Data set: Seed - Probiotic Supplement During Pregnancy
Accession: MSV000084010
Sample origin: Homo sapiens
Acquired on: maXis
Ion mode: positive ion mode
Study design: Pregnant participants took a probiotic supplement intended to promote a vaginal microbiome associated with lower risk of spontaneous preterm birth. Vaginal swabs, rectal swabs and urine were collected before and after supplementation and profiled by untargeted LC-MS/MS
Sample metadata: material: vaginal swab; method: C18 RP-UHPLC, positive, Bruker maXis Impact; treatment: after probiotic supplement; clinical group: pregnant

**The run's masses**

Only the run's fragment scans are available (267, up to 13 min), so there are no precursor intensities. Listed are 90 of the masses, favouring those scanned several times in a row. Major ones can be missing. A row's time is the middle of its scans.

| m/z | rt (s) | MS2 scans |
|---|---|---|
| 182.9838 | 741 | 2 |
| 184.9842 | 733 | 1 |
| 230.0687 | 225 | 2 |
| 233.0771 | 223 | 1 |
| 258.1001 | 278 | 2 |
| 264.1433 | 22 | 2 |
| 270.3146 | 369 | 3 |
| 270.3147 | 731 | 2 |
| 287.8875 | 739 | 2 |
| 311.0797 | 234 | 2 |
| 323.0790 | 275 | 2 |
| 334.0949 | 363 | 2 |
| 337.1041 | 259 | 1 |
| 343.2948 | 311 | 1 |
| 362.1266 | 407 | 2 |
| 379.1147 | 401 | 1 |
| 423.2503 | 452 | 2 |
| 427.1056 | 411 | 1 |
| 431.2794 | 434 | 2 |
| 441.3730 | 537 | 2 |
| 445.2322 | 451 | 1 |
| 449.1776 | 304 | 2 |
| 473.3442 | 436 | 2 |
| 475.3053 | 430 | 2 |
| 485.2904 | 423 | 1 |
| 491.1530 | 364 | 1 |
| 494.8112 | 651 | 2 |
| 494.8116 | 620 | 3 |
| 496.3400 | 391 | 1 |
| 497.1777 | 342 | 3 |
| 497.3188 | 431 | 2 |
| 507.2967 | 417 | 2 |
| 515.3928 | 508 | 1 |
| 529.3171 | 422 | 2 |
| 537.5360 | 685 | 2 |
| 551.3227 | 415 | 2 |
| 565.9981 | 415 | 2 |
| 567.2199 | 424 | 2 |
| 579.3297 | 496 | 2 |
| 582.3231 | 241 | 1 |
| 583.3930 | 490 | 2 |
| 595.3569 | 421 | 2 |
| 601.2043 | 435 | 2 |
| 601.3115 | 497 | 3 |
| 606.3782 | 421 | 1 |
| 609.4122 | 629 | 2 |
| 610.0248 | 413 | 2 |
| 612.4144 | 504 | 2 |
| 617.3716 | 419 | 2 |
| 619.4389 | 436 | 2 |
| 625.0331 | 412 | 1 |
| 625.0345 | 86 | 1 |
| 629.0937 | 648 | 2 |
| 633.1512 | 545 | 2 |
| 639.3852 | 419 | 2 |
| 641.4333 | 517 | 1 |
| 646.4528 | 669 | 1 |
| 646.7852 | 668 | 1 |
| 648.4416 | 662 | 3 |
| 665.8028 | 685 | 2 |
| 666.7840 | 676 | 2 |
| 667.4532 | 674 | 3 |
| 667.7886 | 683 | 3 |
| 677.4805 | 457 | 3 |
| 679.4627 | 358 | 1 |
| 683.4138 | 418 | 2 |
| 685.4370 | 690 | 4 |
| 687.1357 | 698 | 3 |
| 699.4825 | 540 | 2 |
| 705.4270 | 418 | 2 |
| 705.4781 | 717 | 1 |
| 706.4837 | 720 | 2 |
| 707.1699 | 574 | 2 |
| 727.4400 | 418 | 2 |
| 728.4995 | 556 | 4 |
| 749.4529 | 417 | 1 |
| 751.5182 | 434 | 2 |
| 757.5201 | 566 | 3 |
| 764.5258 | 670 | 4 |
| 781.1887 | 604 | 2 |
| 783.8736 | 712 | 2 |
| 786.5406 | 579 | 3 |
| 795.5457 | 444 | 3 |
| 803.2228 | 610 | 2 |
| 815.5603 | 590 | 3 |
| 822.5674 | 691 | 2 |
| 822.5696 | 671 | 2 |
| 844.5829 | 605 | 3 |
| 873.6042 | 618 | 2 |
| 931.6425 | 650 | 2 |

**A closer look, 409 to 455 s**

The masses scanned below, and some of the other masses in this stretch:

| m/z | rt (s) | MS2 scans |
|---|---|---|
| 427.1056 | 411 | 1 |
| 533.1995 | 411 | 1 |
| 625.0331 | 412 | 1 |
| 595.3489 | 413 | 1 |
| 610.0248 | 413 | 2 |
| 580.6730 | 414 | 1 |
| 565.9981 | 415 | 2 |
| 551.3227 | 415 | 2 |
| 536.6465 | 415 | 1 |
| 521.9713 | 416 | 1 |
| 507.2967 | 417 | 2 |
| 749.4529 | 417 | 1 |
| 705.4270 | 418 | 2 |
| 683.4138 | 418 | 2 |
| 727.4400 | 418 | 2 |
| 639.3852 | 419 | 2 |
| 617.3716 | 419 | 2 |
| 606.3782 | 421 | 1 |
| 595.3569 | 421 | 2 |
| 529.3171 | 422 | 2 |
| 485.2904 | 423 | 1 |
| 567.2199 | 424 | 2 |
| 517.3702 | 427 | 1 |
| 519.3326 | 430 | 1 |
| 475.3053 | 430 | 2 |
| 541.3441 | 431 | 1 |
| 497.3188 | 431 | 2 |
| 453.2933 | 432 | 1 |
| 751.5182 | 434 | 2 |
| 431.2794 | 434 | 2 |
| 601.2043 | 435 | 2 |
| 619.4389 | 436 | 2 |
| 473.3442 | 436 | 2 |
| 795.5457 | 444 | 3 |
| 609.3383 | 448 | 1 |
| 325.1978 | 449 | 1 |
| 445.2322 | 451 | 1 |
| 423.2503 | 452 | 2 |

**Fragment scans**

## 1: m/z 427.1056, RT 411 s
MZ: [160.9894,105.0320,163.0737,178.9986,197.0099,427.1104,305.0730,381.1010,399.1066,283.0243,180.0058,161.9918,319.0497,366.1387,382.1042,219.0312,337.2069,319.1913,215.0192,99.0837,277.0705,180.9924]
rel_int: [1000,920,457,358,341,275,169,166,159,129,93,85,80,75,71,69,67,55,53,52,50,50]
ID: Precursor loses CH2O2 to 381.1010. Tentative formulas, best first: C14H23N2O11S+, score 0.08. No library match.

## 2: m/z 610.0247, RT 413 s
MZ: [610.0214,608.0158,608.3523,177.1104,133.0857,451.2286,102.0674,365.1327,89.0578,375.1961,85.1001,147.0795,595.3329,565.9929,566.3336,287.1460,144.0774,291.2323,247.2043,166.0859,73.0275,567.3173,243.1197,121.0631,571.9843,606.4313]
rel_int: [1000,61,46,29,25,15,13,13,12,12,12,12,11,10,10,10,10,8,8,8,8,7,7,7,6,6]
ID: Fragments with one fitting formula: 85.1001 C6H13+, 73.0275 C3H5O2+. No formula scored well. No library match.

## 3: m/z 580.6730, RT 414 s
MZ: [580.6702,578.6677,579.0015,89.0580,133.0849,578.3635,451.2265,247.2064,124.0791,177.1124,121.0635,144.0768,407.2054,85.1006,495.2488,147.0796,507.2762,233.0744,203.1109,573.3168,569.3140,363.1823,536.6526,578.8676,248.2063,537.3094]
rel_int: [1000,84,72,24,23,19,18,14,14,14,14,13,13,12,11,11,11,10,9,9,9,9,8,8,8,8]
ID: Fragments with one fitting formula: 89.0580 C4H9O2+, 85.1006 C6H13+. No formula scored well. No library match.

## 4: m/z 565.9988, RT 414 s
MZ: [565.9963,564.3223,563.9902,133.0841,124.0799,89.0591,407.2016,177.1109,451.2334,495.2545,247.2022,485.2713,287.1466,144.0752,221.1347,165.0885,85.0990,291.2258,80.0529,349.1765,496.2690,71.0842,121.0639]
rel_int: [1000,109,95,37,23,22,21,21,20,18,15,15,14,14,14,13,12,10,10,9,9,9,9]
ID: Fragments with one fitting formula: 144.0752 C5H10N3O2+, 89.0591 C4H9O2+, 71.0842 C5H11+. No formula scored well. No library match.

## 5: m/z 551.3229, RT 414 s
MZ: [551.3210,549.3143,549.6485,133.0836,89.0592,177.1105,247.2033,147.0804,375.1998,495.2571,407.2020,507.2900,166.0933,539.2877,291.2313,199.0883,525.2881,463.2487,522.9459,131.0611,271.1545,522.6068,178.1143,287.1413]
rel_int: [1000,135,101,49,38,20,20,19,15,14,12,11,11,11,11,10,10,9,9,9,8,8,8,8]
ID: Precursor loses C4H8 to 495.2571. Fragments with one fitting formula: 89.0592 C4H9O2+. No formula scored well. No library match.

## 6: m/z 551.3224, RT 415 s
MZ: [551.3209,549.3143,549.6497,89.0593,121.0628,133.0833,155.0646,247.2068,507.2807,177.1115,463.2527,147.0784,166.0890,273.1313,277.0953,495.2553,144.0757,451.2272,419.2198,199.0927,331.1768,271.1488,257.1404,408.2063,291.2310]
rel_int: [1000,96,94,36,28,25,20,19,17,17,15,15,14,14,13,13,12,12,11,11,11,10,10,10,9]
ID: Precursor loses C4H8 to 495.2553. Fragments with one fitting formula: 89.0593 C4H9O2+. No formula scored well. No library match.

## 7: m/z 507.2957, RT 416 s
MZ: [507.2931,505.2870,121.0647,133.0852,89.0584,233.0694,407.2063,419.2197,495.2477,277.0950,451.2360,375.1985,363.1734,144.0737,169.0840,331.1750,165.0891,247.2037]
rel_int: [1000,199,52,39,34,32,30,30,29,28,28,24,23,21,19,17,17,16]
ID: Precursor loses C4H8 to 451.2360. Fragments with one fitting formula: 89.0584 C4H9O2+. No formula scored well. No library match.

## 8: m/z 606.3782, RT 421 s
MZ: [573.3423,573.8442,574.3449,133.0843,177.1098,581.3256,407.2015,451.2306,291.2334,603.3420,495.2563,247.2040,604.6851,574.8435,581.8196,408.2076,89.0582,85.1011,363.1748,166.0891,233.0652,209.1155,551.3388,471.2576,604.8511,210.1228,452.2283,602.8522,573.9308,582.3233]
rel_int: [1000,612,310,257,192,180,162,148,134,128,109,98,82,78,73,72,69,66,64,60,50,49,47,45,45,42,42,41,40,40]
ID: Fragments with one fitting formula: 89.0582 C4H9O2+, 85.1011 C6H13+. No formula scored well. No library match.

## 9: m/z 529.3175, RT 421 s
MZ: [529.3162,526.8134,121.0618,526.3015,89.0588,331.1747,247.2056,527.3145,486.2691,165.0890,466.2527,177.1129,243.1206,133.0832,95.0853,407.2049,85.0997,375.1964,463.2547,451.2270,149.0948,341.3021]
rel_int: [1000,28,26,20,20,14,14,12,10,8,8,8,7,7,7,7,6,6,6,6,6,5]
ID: Fragments with one fitting formula: 89.0588 C4H9O2+, 85.0997 C6H13+. No formula scored well. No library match.

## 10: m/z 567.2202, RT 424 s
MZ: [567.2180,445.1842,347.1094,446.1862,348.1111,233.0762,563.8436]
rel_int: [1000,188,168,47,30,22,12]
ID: C29H36NaO10+; most likely C29H36O10 as [M+Na]+. No structure assigned. A better scan would help confirm this.
Peak assignments:
233.0762 C11H14NaO4+
567.2180 C29H36NaO10+ precursor

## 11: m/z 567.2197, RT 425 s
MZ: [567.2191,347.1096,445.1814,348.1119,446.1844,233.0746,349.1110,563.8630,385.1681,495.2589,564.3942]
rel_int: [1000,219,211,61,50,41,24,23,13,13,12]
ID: C29H36NaO10+; most likely C29H36O10 as [M+Na]+. No structure assigned.
Peak assignments:
385.1681 C22H25O6+
567.2191 C29H36NaO10+ precursor

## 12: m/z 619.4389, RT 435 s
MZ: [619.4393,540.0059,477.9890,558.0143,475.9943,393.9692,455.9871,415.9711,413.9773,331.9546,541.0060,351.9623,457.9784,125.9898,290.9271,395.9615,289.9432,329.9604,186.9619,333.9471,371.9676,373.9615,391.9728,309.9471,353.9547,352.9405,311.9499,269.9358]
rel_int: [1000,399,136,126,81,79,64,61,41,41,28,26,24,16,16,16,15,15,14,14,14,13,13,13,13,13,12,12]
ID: Tentative composition C31H64NaO10+. Another ion of the same compound would help confirm this.

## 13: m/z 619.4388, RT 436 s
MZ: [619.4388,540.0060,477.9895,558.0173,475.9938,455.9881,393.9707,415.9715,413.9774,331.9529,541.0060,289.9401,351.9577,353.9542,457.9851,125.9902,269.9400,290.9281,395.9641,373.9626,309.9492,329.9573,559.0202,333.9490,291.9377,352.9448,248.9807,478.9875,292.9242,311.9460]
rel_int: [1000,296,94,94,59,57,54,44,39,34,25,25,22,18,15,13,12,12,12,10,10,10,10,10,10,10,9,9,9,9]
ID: Tentative composition C31H64NaO10+. Another ion of the same compound would help confirm this.

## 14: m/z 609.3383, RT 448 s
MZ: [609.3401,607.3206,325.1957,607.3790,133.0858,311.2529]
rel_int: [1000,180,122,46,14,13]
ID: Tentative composition C34H50NaO8+. A better scan would help confirm this.

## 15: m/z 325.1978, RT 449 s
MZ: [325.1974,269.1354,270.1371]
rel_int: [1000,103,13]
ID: [M+Na]+ of C16H30O5; best candidate, uncertain: dibutyl 2-butoxybutanedioate, CCCCOC(=O)CC(OCCCC)C(=O)OCCCC. Another ion of the same compound would help confirm this.
Peak assignments:
269.1354 C12H22NaO5+ loss of C4H8
325.1974 C16H30NaO5+ precursor

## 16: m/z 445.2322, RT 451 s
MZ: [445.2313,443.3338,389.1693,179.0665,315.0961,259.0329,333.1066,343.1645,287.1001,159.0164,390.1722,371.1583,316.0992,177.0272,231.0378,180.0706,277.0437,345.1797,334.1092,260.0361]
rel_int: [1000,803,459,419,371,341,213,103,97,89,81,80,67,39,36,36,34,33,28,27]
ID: Tentative composition C20H39NaO7P+.
Peak assignments:
177.0272 C4H11NaO4P+
179.0665 C8H12NaO3+
259.0329 C8H13NaO6P+
277.0437 C8H15NaO7P+
287.1001 C11H21NaO5P+
315.0961 C12H21NaO6P+
333.1066 C12H23NaO7P+
371.1583 C16H29NaO6P+ loss of C4H10O
389.1693 C16H31NaO7P+ loss of C4H8
445.2313 C20H39NaO7P+ precursor

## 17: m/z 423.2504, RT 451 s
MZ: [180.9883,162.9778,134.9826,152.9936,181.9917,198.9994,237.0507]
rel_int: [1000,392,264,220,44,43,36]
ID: [M+H]+ of C20H39O7P; best candidate, uncertain: dibutyl 2-dibutoxyphosphorylbutanedioate, CCCCOC(=O)CC(C(=O)OCCCC)P(=O)(OCCCC)OCCCC.
Peak assignments:
134.9826 C3H4O4P+
152.9936 C3H6O5P+
162.9778 C4H4O5P+
180.9883 C4H6O6P+
198.9994 C4H8O7P+
Structure candidates for C20H39O7P [M+H]+, most likely first:
dibutyl 2-dibutoxyphosphorylbutanedioate, CCCCOC(=O)CC(C(=O)OCCCC)P(=O)(OCCCC)OCCCC: 0.64
none of these: 0.36

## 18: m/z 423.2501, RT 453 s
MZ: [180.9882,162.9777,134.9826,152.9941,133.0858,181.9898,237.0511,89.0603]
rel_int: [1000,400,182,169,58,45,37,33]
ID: [M+H]+ of C20H39O7P; best candidate, uncertain: dibutyl 2-dibutoxyphosphorylbutanedioate, CCCCOC(=O)CC(C(=O)OCCCC)P(=O)(OCCCC)OCCCC.
Peak assignments:
133.0858 C6H13O3+
134.9826 C3H4O4P+
152.9941 C3H6O5P+
162.9777 C4H4O5P+
180.9882 C4H6O6P+
Structure candidates for C20H39O7P [M+H]+, most likely first:
dibutyl 2-dibutoxyphosphorylbutanedioate, CCCCOC(=O)CC(C(=O)OCCCC)P(=O)(OCCCC)OCCCC: 0.64
none of these: 0.36

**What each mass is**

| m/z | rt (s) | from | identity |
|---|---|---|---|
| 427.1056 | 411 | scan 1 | unlabelled |
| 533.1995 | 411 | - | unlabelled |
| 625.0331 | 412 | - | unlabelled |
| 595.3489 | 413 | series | likely a PEG-type polymer or detergent, in a series with steps of C2H4O |
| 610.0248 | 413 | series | likely a PEG-type polymer or detergent, in a series with steps of C2H4O |
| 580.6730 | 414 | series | likely a PEG-type polymer or detergent, in a series with steps of C2H4O |
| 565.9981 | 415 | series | likely a PEG-type polymer or detergent, in a series with steps of C2H4O |
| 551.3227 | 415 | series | likely a PEG-type polymer or detergent, in a series with steps of C2H4O |
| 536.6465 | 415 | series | likely a PEG-type polymer or detergent, in a series with steps of C2H4O |
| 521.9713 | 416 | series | likely a PEG-type polymer or detergent, in a series with steps of C2H4O |
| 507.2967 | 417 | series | likely a PEG-type polymer or detergent, in a series with steps of C2H4O |
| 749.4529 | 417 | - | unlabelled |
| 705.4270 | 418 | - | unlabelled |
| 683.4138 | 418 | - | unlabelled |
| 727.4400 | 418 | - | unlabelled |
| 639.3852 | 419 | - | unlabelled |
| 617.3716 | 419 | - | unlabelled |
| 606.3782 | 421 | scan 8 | unlabelled |
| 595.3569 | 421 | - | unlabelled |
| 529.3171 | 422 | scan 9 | unlabelled |
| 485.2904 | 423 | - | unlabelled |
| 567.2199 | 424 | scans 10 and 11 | probably C29H36O10 [M+Na]+ |
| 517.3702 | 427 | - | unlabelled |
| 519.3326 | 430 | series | likely a PEG-type polymer or detergent, in a series with steps of C2H4O |
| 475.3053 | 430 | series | likely a PEG-type polymer or detergent, in a series with steps of C2H4O |
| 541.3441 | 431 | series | likely a PEG-type polymer or detergent, in a series with steps of C2H4O |
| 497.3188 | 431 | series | likely a PEG-type polymer or detergent, in a series with steps of C2H4O |
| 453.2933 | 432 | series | likely a PEG-type polymer or detergent, in a series with steps of C2H4O |
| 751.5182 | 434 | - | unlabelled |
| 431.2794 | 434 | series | likely a PEG-type polymer or detergent, in a series with steps of C2H4O |
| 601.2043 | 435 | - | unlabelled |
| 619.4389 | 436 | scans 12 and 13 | tentatively C31H64NaO10+ |
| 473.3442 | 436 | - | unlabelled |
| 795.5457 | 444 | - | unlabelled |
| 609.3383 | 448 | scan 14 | tentatively C34H50NaO8+ |
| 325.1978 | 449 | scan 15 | tentatively dibutyl 2-butoxybutanedioate, C16H30O5 [M+Na]+, usually a lab contaminant |
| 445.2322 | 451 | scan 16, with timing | probably [M+Na]+ of the molecule that gives 423.2503 (tentatively dibutyl 2-dibutoxyphosphorylbutanedioate), usually a lab contaminant |
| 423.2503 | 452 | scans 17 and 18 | tentatively dibutyl 2-dibutoxyphosphorylbutanedioate, C20H39O7P [M+H]+, usually a lab contaminant |

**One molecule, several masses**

- At 452 s, 2 masses probably come from one molecule, tentatively dibutyl 2-dibutoxyphosphorylbutanedioate (C20H39O7P), usually a lab contaminant: 423.2503 [M+H]+ and 445.2322 [M+Na]+.